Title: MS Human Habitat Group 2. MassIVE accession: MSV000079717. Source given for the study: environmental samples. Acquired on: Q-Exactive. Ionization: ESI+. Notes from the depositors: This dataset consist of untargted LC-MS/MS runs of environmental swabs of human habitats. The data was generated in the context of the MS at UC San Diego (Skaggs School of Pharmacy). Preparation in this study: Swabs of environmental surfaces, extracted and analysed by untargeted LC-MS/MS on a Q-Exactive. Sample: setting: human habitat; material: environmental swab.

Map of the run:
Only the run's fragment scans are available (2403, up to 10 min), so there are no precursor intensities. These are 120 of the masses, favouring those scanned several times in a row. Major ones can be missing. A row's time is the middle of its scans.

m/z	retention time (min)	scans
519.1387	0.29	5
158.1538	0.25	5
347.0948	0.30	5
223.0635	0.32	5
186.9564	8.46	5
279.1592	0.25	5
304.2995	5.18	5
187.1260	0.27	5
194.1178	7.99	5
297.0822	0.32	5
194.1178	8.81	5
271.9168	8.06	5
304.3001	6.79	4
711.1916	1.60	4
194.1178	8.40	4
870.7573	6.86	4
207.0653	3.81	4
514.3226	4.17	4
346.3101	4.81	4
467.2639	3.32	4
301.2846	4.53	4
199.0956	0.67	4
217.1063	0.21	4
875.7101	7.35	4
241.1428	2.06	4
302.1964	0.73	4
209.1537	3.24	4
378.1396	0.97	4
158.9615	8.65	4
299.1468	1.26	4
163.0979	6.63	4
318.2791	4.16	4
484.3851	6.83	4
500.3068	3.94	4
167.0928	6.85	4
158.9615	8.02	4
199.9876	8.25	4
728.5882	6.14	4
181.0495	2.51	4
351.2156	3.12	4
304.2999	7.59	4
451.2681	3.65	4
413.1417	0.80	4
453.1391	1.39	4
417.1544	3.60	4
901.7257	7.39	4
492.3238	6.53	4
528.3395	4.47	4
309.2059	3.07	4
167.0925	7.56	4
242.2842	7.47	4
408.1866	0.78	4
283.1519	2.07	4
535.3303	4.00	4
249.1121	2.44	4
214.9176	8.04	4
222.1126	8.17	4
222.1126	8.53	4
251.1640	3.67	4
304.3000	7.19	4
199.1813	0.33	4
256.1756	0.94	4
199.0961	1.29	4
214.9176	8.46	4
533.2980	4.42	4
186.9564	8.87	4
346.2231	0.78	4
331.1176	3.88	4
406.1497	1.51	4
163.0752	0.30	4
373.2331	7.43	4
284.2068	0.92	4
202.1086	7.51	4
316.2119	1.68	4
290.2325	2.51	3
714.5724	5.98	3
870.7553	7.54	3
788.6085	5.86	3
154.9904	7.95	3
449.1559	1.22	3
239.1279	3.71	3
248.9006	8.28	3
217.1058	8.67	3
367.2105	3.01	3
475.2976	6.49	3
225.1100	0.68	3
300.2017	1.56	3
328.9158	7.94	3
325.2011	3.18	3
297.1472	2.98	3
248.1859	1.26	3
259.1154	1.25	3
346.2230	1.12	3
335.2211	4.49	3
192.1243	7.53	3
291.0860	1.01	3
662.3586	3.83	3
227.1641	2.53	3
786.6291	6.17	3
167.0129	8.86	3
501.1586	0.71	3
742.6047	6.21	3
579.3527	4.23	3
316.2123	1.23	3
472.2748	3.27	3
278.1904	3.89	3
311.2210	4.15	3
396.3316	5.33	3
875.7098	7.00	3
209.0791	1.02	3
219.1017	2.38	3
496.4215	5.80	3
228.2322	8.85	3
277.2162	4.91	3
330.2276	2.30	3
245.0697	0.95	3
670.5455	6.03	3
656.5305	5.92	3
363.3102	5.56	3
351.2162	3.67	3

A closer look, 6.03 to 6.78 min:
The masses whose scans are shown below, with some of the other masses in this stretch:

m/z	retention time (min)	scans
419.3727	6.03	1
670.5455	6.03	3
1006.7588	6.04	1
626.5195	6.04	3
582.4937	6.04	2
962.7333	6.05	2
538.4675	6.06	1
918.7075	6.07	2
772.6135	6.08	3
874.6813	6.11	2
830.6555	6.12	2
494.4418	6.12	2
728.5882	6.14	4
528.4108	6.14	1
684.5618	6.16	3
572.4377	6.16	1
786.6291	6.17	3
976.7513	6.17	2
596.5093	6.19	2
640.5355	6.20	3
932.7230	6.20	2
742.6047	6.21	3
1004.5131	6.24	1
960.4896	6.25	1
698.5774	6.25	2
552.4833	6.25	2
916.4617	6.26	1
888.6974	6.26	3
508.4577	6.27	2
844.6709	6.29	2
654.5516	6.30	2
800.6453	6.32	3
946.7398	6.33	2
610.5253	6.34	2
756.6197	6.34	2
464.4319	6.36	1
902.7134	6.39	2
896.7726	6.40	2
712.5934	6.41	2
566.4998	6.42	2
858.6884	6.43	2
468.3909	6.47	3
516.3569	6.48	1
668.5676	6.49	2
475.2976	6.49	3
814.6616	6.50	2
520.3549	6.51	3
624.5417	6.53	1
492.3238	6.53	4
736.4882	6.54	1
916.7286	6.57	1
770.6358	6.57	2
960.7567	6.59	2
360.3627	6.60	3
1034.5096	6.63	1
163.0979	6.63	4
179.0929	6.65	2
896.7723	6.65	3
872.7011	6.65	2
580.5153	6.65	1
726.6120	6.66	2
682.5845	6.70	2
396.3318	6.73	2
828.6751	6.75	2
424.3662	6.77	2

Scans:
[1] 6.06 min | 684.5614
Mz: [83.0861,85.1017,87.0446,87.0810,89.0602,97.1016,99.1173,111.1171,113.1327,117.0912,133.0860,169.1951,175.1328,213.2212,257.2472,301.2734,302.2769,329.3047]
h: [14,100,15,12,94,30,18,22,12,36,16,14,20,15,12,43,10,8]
Likely formula C36H74O10 ([M+NH4]+, ion C36H78NO10+). Confidence 0.96. Class: Organooxygen compounds.
Peak formulas, by exact mass: 329.3047 C20H41O3+; 301.2734 C18H37O3+; 257.2472 C16H33O2+; 213.2212 C14H29O+; 175.1328 C9H19O3+; 169.1951 C12H25+; 117.0912 C6H13O2+; 113.1327 C8H17+; 111.1171 C8H15+; 99.1173 C7H15+; 97.1016 C7H13+; 87.0810 C5H11O+; 87.0446 C4H7O2+; 85.1017 C6H13+; 83.0861 C6H11+

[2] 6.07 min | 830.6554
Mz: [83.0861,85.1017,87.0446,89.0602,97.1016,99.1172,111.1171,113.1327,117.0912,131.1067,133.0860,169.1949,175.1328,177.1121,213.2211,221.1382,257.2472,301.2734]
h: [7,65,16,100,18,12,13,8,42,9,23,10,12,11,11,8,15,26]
Likely formula C43H88O13 ([M+NH4]+, ion C43H92NO13+). Confidence 0.92. Class: Organooxygen compounds.
Peak formulas, by exact mass: 301.2734 C18H37O3+; 257.2472 C16H33O2+; 221.1382 C10H21O5+; 213.2211 C14H29O+; 177.1121 C8H17O4+; 175.1328 C9H19O3+; 169.1949 C12H25+; 131.1067 C7H15O2+; 117.0912 C6H13O2+; 113.1327 C8H17+; 111.1171 C8H15+; 99.1172 C7H15+; 97.1016 C7H13+; 89.0602 C4H9O2+; 87.0446 C4H7O2+; 85.1017 C6H13+; 83.0861 C6H11+

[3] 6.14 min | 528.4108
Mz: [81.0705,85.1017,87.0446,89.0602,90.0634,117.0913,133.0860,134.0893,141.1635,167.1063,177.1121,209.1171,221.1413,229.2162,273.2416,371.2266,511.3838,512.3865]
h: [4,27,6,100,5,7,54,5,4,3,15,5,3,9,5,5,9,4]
[M+NH4]+ of C26H54O9; a weak lead is CCCCCCCCCCOCCOCCOCCOCCOCCOCCOCCOCCO or something close to it. Confidence 0.52. Class: Organooxygen compounds.
Structure candidates for C26H54O9 [M+NH4]+, most likely first: 0.28 CCCCCCCCCCOCCOCCOCCOCCOCCOCCOCCOCCO; 0.05 CC(C)CCCCCCCOCCOCCOCCOCCOCCOCCOCCOCCO; 0.67 not listed
Peak formulas, by exact mass: 511.3838 C26H55O9+ (NH3 lost); 371.2266 C16H35O9+ (C10H23N lost); 273.2416 C16H33O3+; 229.2162 C14H29O2+; 209.1171 C12H17O3+; 177.1121 C8H17O4+; 117.0913 C6H13O2+; 89.0602 C4H9O2+; 87.0446 C4H7O2+; 85.1017 C6H13+

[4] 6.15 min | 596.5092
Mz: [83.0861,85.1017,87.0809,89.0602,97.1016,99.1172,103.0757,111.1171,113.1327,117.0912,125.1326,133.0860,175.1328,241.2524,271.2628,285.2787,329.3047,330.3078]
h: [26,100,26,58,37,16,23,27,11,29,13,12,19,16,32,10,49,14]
[M+NH4]+ of C32H66O8; a weak lead is CCCCCCCCCCCCCCCOCC(C)OCC(C)OCC(C)OCCOCCOCCOCCO or something close to it. Confidence 0.51. Class: Organooxygen compounds.
Peak formulas, by exact mass: 285.2787 C18H37O2+; 271.2628 C17H35O2+; 241.2524 C16H33O+; 175.1328 C9H19O3+; 125.1326 C9H17+; 117.0912 C6H13O2+; 113.1327 C8H17+; 111.1171 C8H15+; 103.0757 C5H11O2+; 99.1172 C7H15+; 97.1016 C7H13+; 87.0809 C5H11O+; 85.1017 C6H13+; 83.0861 C6H11+

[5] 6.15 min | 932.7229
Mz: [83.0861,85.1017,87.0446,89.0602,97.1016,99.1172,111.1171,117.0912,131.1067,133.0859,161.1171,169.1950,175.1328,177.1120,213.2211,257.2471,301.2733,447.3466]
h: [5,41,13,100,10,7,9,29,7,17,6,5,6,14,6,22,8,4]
Ion formula probably C48H102NO15+. Confidence 0.72.
Peak formulas, by exact mass: 447.3466 C28H47O4+; 301.2733 C18H37O3+; 257.2471 C16H33O2+; 213.2211 C14H29O+; 177.1120 C8H17O4+; 175.1328 C9H19O3+; 169.1950 C12H25+; 161.1171 C8H17O3+; 131.1067 C7H15O2+; 117.0912 C6H13O2+; 111.1171 C8H15+; 99.1172 C7H15+; 97.1016 C7H13+; 89.0602 C4H9O2+; 87.0446 C4H7O2+; 85.1017 C6H13+; 83.0861 C6H11+

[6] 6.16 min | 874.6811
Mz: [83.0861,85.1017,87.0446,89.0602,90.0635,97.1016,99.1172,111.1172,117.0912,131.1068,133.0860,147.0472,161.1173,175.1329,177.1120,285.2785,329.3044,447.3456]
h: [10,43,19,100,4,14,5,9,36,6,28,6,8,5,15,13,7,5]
Likely formula C45H92O14 ([M+NH4]+, ion C45H96NO14+). Confidence 0.71.
Peak formulas, by exact mass: 447.3456 C28H47O4+; 329.3044 C20H41O3+; 285.2785 C18H37O2+; 177.1120 C8H17O4+; 175.1329 C9H19O3+; 161.1173 C8H17O3+; 131.1068 C7H15O2+; 117.0912 C6H13O2+; 111.1172 C8H15+; 99.1172 C7H15+; 97.1016 C7H13+; 89.0602 C4H9O2+; 87.0446 C4H7O2+; 85.1017 C6H13+; 83.0861 C6H11+

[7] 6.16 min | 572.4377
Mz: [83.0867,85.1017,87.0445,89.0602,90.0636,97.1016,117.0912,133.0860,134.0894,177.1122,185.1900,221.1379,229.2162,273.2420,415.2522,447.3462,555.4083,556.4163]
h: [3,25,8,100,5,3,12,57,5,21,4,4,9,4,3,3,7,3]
[M+NH4]+ of C28H58O10; a weak lead is CCCCCCCCCCOCCOCCOCCOCCOCCOCCOCCOCCOCCO or something close to it. Confidence 0.52.
Structure candidates for C28H58O10 [M+NH4]+, most likely first: 0.32 CCCCCCCCCCOCCOCCOCCOCCOCCOCCOCCOCCOCCO; 0.04 CC(C)CCCCCCCOCCOCCOCCOCCOCCOCCOCCOCCOCCO; 0.64 not listed
Peak formulas, by exact mass: 229.2162 C14H29O2+; 177.1122 C8H17O4+; 117.0912 C6H13O2+; 89.0602 C4H9O2+; 87.0445 C4H7O2+; 85.1017 C6H13+

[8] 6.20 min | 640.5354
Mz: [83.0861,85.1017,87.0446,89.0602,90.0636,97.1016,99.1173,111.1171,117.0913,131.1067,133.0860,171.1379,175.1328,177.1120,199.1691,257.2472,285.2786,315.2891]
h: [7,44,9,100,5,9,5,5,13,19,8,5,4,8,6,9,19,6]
Likely formula C34H70O9 ([M+NH4]+, ion C34H74NO9+). Confidence 0.95. Class: Organooxygen compounds.
Structure candidates for C34H70O9 [M+NH4]+, most likely first: 0.10 CCCCCCCCCCCCOCC(C)OCC(C)OCC(C)OCC(C)OCC(C)OCC(C)OCCOCCO; 0.90 not listed
Peak formulas, by exact mass: 315.2891 C19H39O3+; 285.2786 C18H37O2+; 257.2472 C16H33O2+; 199.1691 C12H23O2+; 171.1379 C10H19O2+; 131.1067 C7H15O2+; 117.0913 C6H13O2+; 111.1171 C8H15+; 99.1173 C7H15+; 97.1016 C7H13+; 87.0446 C4H7O2+; 85.1017 C6H13+; 83.0861 C6H11+

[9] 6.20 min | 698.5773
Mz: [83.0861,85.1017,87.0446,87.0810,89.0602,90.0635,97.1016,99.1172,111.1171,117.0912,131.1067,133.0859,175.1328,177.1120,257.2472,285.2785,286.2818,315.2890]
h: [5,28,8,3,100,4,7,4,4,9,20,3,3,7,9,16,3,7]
Likely formula C37H76O10 ([M+NH4]+, ion C37H80NO10+). Confidence 0.82.
Structure candidates for C37H76O10 [M+NH4]+, most likely first: 0.10 CCCCCCCCCCCCCCOCC(C)OCC(C)OCC(C)OCC(C)OCC(C)OCCOCCOCCOCCO; 0.90 not listed
Peak formulas, by exact mass: 315.2890 C19H39O3+; 285.2785 C18H37O2+; 257.2472 C16H33O2+; 131.1067 C7H15O2+; 117.0912 C6H13O2+; 111.1171 C8H15+; 97.1016 C7H13+; 87.0446 C4H7O2+; 85.1017 C6H13+; 83.0861 C6H11+

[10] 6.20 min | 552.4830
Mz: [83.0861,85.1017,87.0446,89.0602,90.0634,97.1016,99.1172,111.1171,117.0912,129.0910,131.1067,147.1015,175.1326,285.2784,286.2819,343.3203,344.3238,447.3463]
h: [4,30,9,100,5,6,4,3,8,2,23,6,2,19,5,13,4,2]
Likely formula C30H62O7 ([M+NH4]+, ion C30H66NO7+). Confidence 0.95. Class: Organooxygen compounds.
Structure candidates for C30H62O7 [M+NH4]+, most likely first: 0.07 CCCCCCCCCCCCCCOCC(C)OCC(C)OCC(C)OCC(C)OCCOCCO; 0.04 CCCCCCCCCCCCCCOCCOCCOCC(C)OCC(C)OCC(C)OCC(C)O (in silico); 0.89 not listed
Peak formulas, by exact mass: 285.2784 C18H37O2+; 147.1015 C7H15O3+; 131.1067 C7H15O2+; 117.0912 C6H13O2+; 97.1016 C7H13+; 87.0446 C4H7O2+; 85.1017 C6H13+; 83.0861 C6H11+

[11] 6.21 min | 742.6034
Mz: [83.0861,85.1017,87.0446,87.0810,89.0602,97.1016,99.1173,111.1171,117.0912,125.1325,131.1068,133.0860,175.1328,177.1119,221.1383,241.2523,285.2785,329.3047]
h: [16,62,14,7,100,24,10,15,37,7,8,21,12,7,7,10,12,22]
Likely formula C39H80O11 ([M+NH4]+, ion C39H84NO11+). Confidence 0.87.
Peak formulas, by exact mass: 329.3047 C20H41O3+; 285.2785 C18H37O2+; 241.2523 C16H33O+; 175.1328 C9H19O3+; 131.1068 C7H15O2+; 125.1325 C9H17+; 117.0912 C6H13O2+; 111.1171 C8H15+; 99.1173 C7H15+; 97.1016 C7H13+; 87.0810 C5H11O+; 87.0446 C4H7O2+; 85.1017 C6H13+; 83.0861 C6H11+

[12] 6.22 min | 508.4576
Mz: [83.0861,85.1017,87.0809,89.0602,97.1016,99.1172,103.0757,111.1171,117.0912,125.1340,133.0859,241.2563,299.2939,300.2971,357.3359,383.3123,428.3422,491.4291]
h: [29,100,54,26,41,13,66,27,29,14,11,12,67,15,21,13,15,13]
Likely formula C28H58O6 ([M+NH4]+, ion C28H62NO6+). Confidence 0.92. Class: Organooxygen compounds.
Peak formulas, by exact mass: 117.0912 C6H13O2+; 111.1171 C8H15+; 103.0757 C5H11O2+; 99.1172 C7H15+; 97.1016 C7H13+; 87.0809 C5H11O+; 85.1017 C6H13+; 83.0861 C6H11+

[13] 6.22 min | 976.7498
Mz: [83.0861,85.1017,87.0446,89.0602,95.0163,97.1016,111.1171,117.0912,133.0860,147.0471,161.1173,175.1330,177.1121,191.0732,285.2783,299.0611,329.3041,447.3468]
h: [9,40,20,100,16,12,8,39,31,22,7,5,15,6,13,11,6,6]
Small ions: 161.1173 C8H17O3+, 117.0912 C6H13O2+, 111.1171 C8H15+, 97.1016 C7H13+, 89.0602 C4H9O2+, 87.0446 C4H7O2+, 85.1017 C6H13+, 83.0861 C6H11+.

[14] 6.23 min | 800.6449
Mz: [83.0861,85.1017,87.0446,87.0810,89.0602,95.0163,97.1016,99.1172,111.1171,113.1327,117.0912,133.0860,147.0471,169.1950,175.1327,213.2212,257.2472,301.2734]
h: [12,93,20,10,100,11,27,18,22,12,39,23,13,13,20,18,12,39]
Likely formula C42H86O12 ([M+NH4]+, ion C42H90NO12+). Confidence 0.91.
Structure candidates for C42H86O12 [M+NH4]+, most likely first: 0.25 CCCCCCCCCCCCCCOCC(C)OCC(C)OCC(C)OCC(C)OCC(C)OCC(C)OCCOCCOCCOCCOCCO; 0.75 not listed
Peak formulas, by exact mass: 301.2734 C18H37O3+; 257.2472 C16H33O2+; 213.2212 C14H29O+; 175.1327 C9H19O3+; 169.1950 C12H25+; 117.0912 C6H13O2+; 113.1327 C8H17+; 111.1171 C8H15+; 99.1172 C7H15+; 97.1016 C7H13+; 87.0810 C5H11O+; 87.0446 C4H7O2+; 85.1017 C6H13+; 83.0861 C6H11+

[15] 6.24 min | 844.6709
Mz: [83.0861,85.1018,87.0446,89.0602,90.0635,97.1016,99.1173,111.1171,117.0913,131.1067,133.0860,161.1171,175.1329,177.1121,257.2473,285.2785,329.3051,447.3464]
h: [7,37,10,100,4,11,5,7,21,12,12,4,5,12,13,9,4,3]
Likely formula C44H90O13 ([M+NH4]+, ion C44H94NO13+). Confidence 0.95. Class: Organooxygen compounds.
Structure candidates for C44H90O13 [M+NH4]+, most likely first: 0.11 CCCCCCCCCCCCCCOCC(C)OCC(C)OCC(C)OCC(C)OCC(C)OCC(C)OCCOCCOCCOCCOCCOCCO; 0.89 not listed
Peak formulas, by exact mass: 285.2785 C18H37O2+; 257.2473 C16H33O2+; 175.1329 C9H19O3+; 161.1171 C8H17O3+; 131.1067 C7H15O2+; 117.0913 C6H13O2+; 111.1171 C8H15+; 99.1173 C7H15+; 97.1016 C7H13+; 87.0446 C4H7O2+; 85.1018 C6H13+; 83.0861 C6H11+

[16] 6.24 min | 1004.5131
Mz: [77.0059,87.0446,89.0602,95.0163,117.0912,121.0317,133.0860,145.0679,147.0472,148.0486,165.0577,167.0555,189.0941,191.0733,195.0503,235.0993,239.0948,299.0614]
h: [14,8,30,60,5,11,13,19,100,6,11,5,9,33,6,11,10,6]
Small ions: 117.0912 C6H13O2+, 89.0602 C4H9O2+, 87.0446 C4H7O2+.

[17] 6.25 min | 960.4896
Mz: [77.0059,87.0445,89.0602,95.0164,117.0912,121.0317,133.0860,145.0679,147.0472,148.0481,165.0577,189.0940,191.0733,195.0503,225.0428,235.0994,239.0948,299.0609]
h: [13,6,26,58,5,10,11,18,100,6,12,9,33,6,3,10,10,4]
Small ions: 117.0912 C6H13O2+, 89.0602 C4H9O2+, 87.0445 C4H7O2+.

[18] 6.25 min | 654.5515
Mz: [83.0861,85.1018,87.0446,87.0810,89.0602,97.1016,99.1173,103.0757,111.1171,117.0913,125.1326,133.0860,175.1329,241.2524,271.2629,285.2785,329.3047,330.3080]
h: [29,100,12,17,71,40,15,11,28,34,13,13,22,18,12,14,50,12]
Likely formula C35H72O9 ([M+NH4]+, ion C35H76NO9+). Confidence 0.85.
Structure candidates for C35H72O9 [M+NH4]+, most likely first: 0.12 CCCCCCCCCCCCCCOCCOCCOCCOC(C)COC(C)COC(C)COC(C)COC(C)CO (in silico); 0.88 not listed
Peak formulas, by exact mass: 329.3047 C20H41O3+; 285.2785 C18H37O2+; 271.2629 C17H35O2+; 241.2524 C16H33O+; 175.1329 C9H19O3+; 125.1326 C9H17+; 117.0913 C6H13O2+; 111.1171 C8H15+; 103.0757 C5H11O2+; 99.1173 C7H15+; 97.1016 C7H13+; 87.0810 C5H11O+; 87.0446 C4H7O2+; 85.1018 C6H13+; 83.0861 C6H11+

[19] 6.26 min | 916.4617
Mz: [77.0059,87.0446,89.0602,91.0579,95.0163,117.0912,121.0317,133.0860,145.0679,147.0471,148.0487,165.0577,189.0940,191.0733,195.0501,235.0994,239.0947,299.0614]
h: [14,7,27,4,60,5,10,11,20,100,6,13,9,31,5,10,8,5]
Small ions: 117.0912 C6H13O2+, 89.0602 C4H9O2+, 87.0446 C4H7O2+.

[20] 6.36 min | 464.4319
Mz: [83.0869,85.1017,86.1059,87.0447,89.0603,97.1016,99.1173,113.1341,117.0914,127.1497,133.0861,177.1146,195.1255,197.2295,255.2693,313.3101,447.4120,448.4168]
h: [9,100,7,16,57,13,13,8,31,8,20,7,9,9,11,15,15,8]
Likely formula C26H54O5 ([M+NH4]+, ion C26H58NO5+). Confidence 0.95.
Structure candidates for C26H54O5 [M+NH4]+, most likely first: 0.19 CCCCCCCCCCCCCCOCC(C)OCC(C)OCC(C)OCC(C)O (in silico); 0.81 not listed
Peak formulas, by exact mass: 255.2693 C17H35O+; 117.0914 C6H13O2+; 99.1173 C7H15+; 97.1016 C7H13+; 87.0447 C4H7O2+; 85.1017 C6H13+

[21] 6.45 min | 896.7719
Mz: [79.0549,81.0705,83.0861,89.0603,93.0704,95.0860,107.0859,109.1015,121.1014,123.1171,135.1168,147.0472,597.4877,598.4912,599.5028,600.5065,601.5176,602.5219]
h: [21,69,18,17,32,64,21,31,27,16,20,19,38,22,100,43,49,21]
Level 3: TG 54:6 | C57H98O6 | [M+NH4]+. Only the total of carbons and double bonds is known.
Peak formulas, by exact mass: 601.5176 C39H69O4+; 599.5028 C39H67O4+; 597.4877 C39H65O4+; 135.1168 C10H15+; 123.1171 C9H15+; 121.1014 C9H13+; 109.1015 C8H13+; 107.0859 C8H11+; 95.0860 C7H11+; 93.0704 C7H9+; 83.0861 C6H11+; 81.0705 C6H9+; 79.0549 C6H7+

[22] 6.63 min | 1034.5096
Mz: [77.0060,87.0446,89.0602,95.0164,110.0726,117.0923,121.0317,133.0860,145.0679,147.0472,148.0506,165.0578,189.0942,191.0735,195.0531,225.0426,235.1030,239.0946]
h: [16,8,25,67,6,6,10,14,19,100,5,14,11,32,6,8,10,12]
Small ions: 89.0602 C4H9O2+, 87.0446 C4H7O2+.

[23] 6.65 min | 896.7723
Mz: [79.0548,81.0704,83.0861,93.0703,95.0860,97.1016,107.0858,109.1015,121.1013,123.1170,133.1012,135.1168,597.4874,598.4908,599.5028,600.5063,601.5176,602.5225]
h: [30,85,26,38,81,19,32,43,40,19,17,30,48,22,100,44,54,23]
Lipid: TG 54:6 (C57H98O6, [M+NH4]+).
Peak formulas, by exact mass: 601.5176 C39H69O4+; 599.5028 C39H67O4+; 597.4874 C39H65O4+; 135.1168 C10H15+; 123.1170 C9H15+; 121.1013 C9H13+; 109.1015 C8H13+; 107.0858 C8H11+; 97.1016 C7H13+; 95.0860 C7H11+; 93.0703 C7H9+; 83.0861 C6H11+; 81.0704 C6H9+; 79.0548 C6H7+

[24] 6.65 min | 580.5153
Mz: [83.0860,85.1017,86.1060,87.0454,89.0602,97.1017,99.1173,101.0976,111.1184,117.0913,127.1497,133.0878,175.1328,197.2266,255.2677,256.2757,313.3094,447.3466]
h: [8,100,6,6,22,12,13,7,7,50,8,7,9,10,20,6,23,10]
Likely formula C32H66O7 ([M+NH4]+, ion C32H70NO7+). Confidence 0.93.
Structure candidates for C32H66O7 [M+NH4]+, most likely first: 0.19 CCCCCCCCCCCCCCOCC(C)OCC(C)OCC(C)OCC(C)OCC(C)OCC(C)O (in silico); 0.81 not listed
Peak formulas, by exact mass: 313.3094 C20H41O2+; 255.2677 C17H35O+; 197.2266 C14H29+; 175.1328 C9H19O3+; 117.0913 C6H13O2+; 99.1173 C7H15+; 97.1017 C7H13+; 85.1017 C6H13+; 83.0860 C6H11+

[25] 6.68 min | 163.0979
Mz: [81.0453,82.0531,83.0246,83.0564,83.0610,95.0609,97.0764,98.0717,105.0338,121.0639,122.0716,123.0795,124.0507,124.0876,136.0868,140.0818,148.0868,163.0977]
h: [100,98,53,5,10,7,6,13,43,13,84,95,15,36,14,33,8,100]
The ion is C8H11N4+. Confidence 1.00.
Peak formulas, by exact mass: 163.0977 precursor; 136.0868 C7H10N3+ (HCN lost); 124.0876 C6H10N3+ (C2HN lost); 123.0795 C6H9N3+•; 122.0716 C6H8N3+ (C2H3N lost); 121.0639 C6H7N3+•; 98.0717 C4H8N3+ (C4H3N lost); 97.0764 C5H9N2+ (C3H2N2 lost); 95.0609 C5H7N2+ (C3H4N2 lost); 83.0610 C4H7N2+ (C4H4N2 lost); 81.0453 C4H5N2+ (C4H6N2 lost)

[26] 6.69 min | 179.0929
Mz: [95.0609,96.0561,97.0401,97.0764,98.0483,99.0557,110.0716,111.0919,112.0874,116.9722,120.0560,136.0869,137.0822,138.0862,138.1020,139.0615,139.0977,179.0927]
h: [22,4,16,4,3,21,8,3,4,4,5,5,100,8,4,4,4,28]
The ion is C8H11N4O+. Confidence 0.96.
Peak formulas, by exact mass: 179.0927 precursor; 139.0615 C5H7N4O+ (C3H4 lost); 137.0822 C6H9N4+ (C2H2O lost); 136.0869 C7H10N3+ (HNCO lost); 120.0560 C6H6N3+ (C2H5NO lost); 110.0716 C5H8N3+ (C3H3NO lost); 99.0557 C4H7N2O+ (C4H4N2 lost); 97.0401 C4H5N2O+ (C4H6N2 lost); 96.0561 C4H6N3+ (C4H5NO lost); 95.0609 C5H7N2+ (C3H4N2O lost)

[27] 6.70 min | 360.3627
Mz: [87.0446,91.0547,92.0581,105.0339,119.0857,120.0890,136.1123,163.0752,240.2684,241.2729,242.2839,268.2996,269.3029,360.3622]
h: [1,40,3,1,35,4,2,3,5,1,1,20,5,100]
The ion is C25H46N+. Confidence 0.99. Class: Benzene and substituted derivatives.
Peak formulas, by exact mass: 360.3622 precursor; 268.2996 C18H38N+ (C7H8 lost); 240.2684 C16H34N+ (C9H12 lost); 119.0857 C9H11+; 91.0547 C7H7+

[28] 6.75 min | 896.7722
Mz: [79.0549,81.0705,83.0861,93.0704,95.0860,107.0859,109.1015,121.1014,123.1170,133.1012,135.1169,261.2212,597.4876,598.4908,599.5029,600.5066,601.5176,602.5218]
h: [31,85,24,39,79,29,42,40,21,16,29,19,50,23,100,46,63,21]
Lipid: TG 54:6 (C57H98O6, [M+NH4]+).
Peak formulas, by exact mass: 601.5176 C39H69O4+; 599.5029 C39H67O4+; 597.4876 C39H65O4+; 261.2212 C18H29O+; 135.1169 C10H15+; 123.1170 C9H15+; 121.1014 C9H13+; 109.1015 C8H13+; 107.0859 C8H11+; 95.0860 C7H11+; 93.0704 C7H9+; 83.0861 C6H11+; 81.0705 C6H9+; 79.0549 C6H7+

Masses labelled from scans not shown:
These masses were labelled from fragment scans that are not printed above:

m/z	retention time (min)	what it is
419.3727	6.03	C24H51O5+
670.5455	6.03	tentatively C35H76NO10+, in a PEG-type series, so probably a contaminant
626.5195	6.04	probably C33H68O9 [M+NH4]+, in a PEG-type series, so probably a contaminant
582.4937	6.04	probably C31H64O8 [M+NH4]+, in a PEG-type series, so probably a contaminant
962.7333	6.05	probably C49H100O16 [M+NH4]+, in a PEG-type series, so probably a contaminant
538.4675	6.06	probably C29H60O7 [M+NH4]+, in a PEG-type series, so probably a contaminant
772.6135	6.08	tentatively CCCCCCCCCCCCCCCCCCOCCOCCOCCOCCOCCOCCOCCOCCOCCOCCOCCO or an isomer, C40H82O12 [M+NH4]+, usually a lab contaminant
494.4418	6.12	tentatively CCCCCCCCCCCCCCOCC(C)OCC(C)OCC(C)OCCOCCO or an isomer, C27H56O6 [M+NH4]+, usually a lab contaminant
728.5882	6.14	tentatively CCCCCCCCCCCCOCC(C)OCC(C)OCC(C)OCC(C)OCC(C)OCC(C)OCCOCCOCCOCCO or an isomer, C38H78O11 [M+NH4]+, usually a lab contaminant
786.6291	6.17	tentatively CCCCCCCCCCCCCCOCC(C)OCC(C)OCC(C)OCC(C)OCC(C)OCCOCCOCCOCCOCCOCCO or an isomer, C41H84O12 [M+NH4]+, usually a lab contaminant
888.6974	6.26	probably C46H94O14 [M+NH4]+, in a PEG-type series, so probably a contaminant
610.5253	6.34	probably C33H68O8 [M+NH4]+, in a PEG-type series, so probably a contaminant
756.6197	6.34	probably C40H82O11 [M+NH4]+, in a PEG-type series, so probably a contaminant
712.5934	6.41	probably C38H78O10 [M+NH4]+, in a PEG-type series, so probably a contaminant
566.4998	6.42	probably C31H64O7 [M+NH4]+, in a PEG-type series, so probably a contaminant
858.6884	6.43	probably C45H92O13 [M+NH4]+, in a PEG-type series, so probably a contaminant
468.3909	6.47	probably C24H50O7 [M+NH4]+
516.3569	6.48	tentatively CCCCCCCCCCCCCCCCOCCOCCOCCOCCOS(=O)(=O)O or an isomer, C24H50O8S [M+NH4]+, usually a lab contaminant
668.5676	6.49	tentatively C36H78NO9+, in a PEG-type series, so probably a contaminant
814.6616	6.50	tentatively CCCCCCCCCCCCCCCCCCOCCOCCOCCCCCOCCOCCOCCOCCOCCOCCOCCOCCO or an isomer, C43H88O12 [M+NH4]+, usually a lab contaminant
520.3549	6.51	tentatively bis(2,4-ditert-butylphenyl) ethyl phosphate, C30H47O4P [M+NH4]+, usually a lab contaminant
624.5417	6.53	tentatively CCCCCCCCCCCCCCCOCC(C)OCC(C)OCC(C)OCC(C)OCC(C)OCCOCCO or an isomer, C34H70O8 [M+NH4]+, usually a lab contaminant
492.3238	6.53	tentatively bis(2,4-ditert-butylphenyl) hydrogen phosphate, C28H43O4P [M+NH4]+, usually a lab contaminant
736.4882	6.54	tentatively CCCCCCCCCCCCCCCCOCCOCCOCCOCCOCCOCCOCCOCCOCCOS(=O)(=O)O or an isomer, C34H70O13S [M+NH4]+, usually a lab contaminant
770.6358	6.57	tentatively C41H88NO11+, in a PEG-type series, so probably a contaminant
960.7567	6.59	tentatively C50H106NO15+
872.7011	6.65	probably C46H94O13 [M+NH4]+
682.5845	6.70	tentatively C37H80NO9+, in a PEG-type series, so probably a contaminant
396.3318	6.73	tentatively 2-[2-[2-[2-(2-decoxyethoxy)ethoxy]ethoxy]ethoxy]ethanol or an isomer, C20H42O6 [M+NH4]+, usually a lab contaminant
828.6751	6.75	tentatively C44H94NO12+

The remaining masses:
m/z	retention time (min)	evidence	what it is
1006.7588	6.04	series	likely an ethoxylated polymer, in a series with steps of C2H4O
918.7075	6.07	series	likely an ethoxylated polymer, in a series with steps of C2H4O
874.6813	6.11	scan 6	probably C45H92O14 [M+NH4]+, in a PEG-type series, so probably a contaminant
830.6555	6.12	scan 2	probably C43H88O13 [M+NH4]+, in a PEG-type series, so probably a contaminant
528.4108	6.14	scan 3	tentatively CCCCCCCCCCOCCOCCOCCOCCOCCOCCOCCOCCO or an isomer, C26H54O9 [M+NH4]+, usually a lab contaminant
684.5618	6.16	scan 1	probably C36H74O10 [M+NH4]+, in a PEG-type series, so probably a contaminant
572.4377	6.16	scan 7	tentatively CCCCCCCCCCOCCOCCOCCOCCOCCOCCOCCOCCOCCO or an isomer, C28H58O10 [M+NH4]+, usually a lab contaminant
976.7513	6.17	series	likely an ethoxylated polymer, in a series with steps of C2H4O
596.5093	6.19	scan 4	tentatively CCCCCCCCCCCCCCCOCC(C)OCC(C)OCC(C)OCCOCCOCCOCCO or an isomer, C32H66O8 [M+NH4]+, usually a lab contaminant
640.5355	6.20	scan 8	probably C34H70O9 [M+NH4]+, in a PEG-type series, so probably a contaminant
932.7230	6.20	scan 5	tentatively C48H102NO15+, in a PEG-type series, so probably a contaminant
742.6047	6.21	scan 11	probably C39H80O11 [M+NH4]+, in a PEG-type series, so probably a contaminant
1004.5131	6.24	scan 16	unlabelled
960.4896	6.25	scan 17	unlabelled
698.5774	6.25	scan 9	probably C37H76O10 [M+NH4]+, in a PEG-type series, so probably a contaminant
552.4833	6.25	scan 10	probably C30H62O7 [M+NH4]+, in a PEG-type series, so probably a contaminant
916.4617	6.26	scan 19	unlabelled
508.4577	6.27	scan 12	probably C28H58O6 [M+NH4]+, in a PEG-type series, so probably a contaminant
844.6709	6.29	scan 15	probably C44H90O13 [M+NH4]+, in a PEG-type series, so probably a contaminant
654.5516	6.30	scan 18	probably C35H72O9 [M+NH4]+, in a PEG-type series, so probably a contaminant
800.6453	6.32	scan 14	probably C42H86O12 [M+NH4]+, in a PEG-type series, so probably a contaminant
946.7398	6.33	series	likely an ethoxylated polymer, in a series with steps of C2H4O
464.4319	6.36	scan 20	probably C26H54O5 [M+NH4]+, in a PEG-type series, so probably a contaminant
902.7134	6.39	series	likely an ethoxylated polymer, in a series with steps of C2H4O
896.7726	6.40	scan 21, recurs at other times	TG 54:6, C57H98O6 [M+NH4]+ (perhaps background, or a peak's tail)
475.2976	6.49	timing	probably [M+H]+ of the molecule that gives 492.3238 (C28H43O4P), usually a lab contaminant
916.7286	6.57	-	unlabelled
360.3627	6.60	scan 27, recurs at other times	C25H46N+ (perhaps background, or a peak's tail)
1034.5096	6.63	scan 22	unlabelled
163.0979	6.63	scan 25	C8H11N4+
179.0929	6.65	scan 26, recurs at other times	C8H11N4O+ (perhaps background, or a peak's tail)
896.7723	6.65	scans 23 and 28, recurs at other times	TG 54:6, C57H98O6 [M+NH4]+ (perhaps background, or a peak's tail)
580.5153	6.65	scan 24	probably C32H66O7 [M+NH4]+, in a PEG-type series, so probably a contaminant
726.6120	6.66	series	likely an ethoxylated polymer, in a series with steps of C2H4O
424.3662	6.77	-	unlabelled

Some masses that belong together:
- At 6.53 min, 2 masses probably come from one molecule, tentatively bis(2,4-ditert-butylphenyl) hydrogen phosphate (C28H43O4P), usually a lab contaminant: 492.3238 [M+NH4]+ and 475.2976 [M+H]+.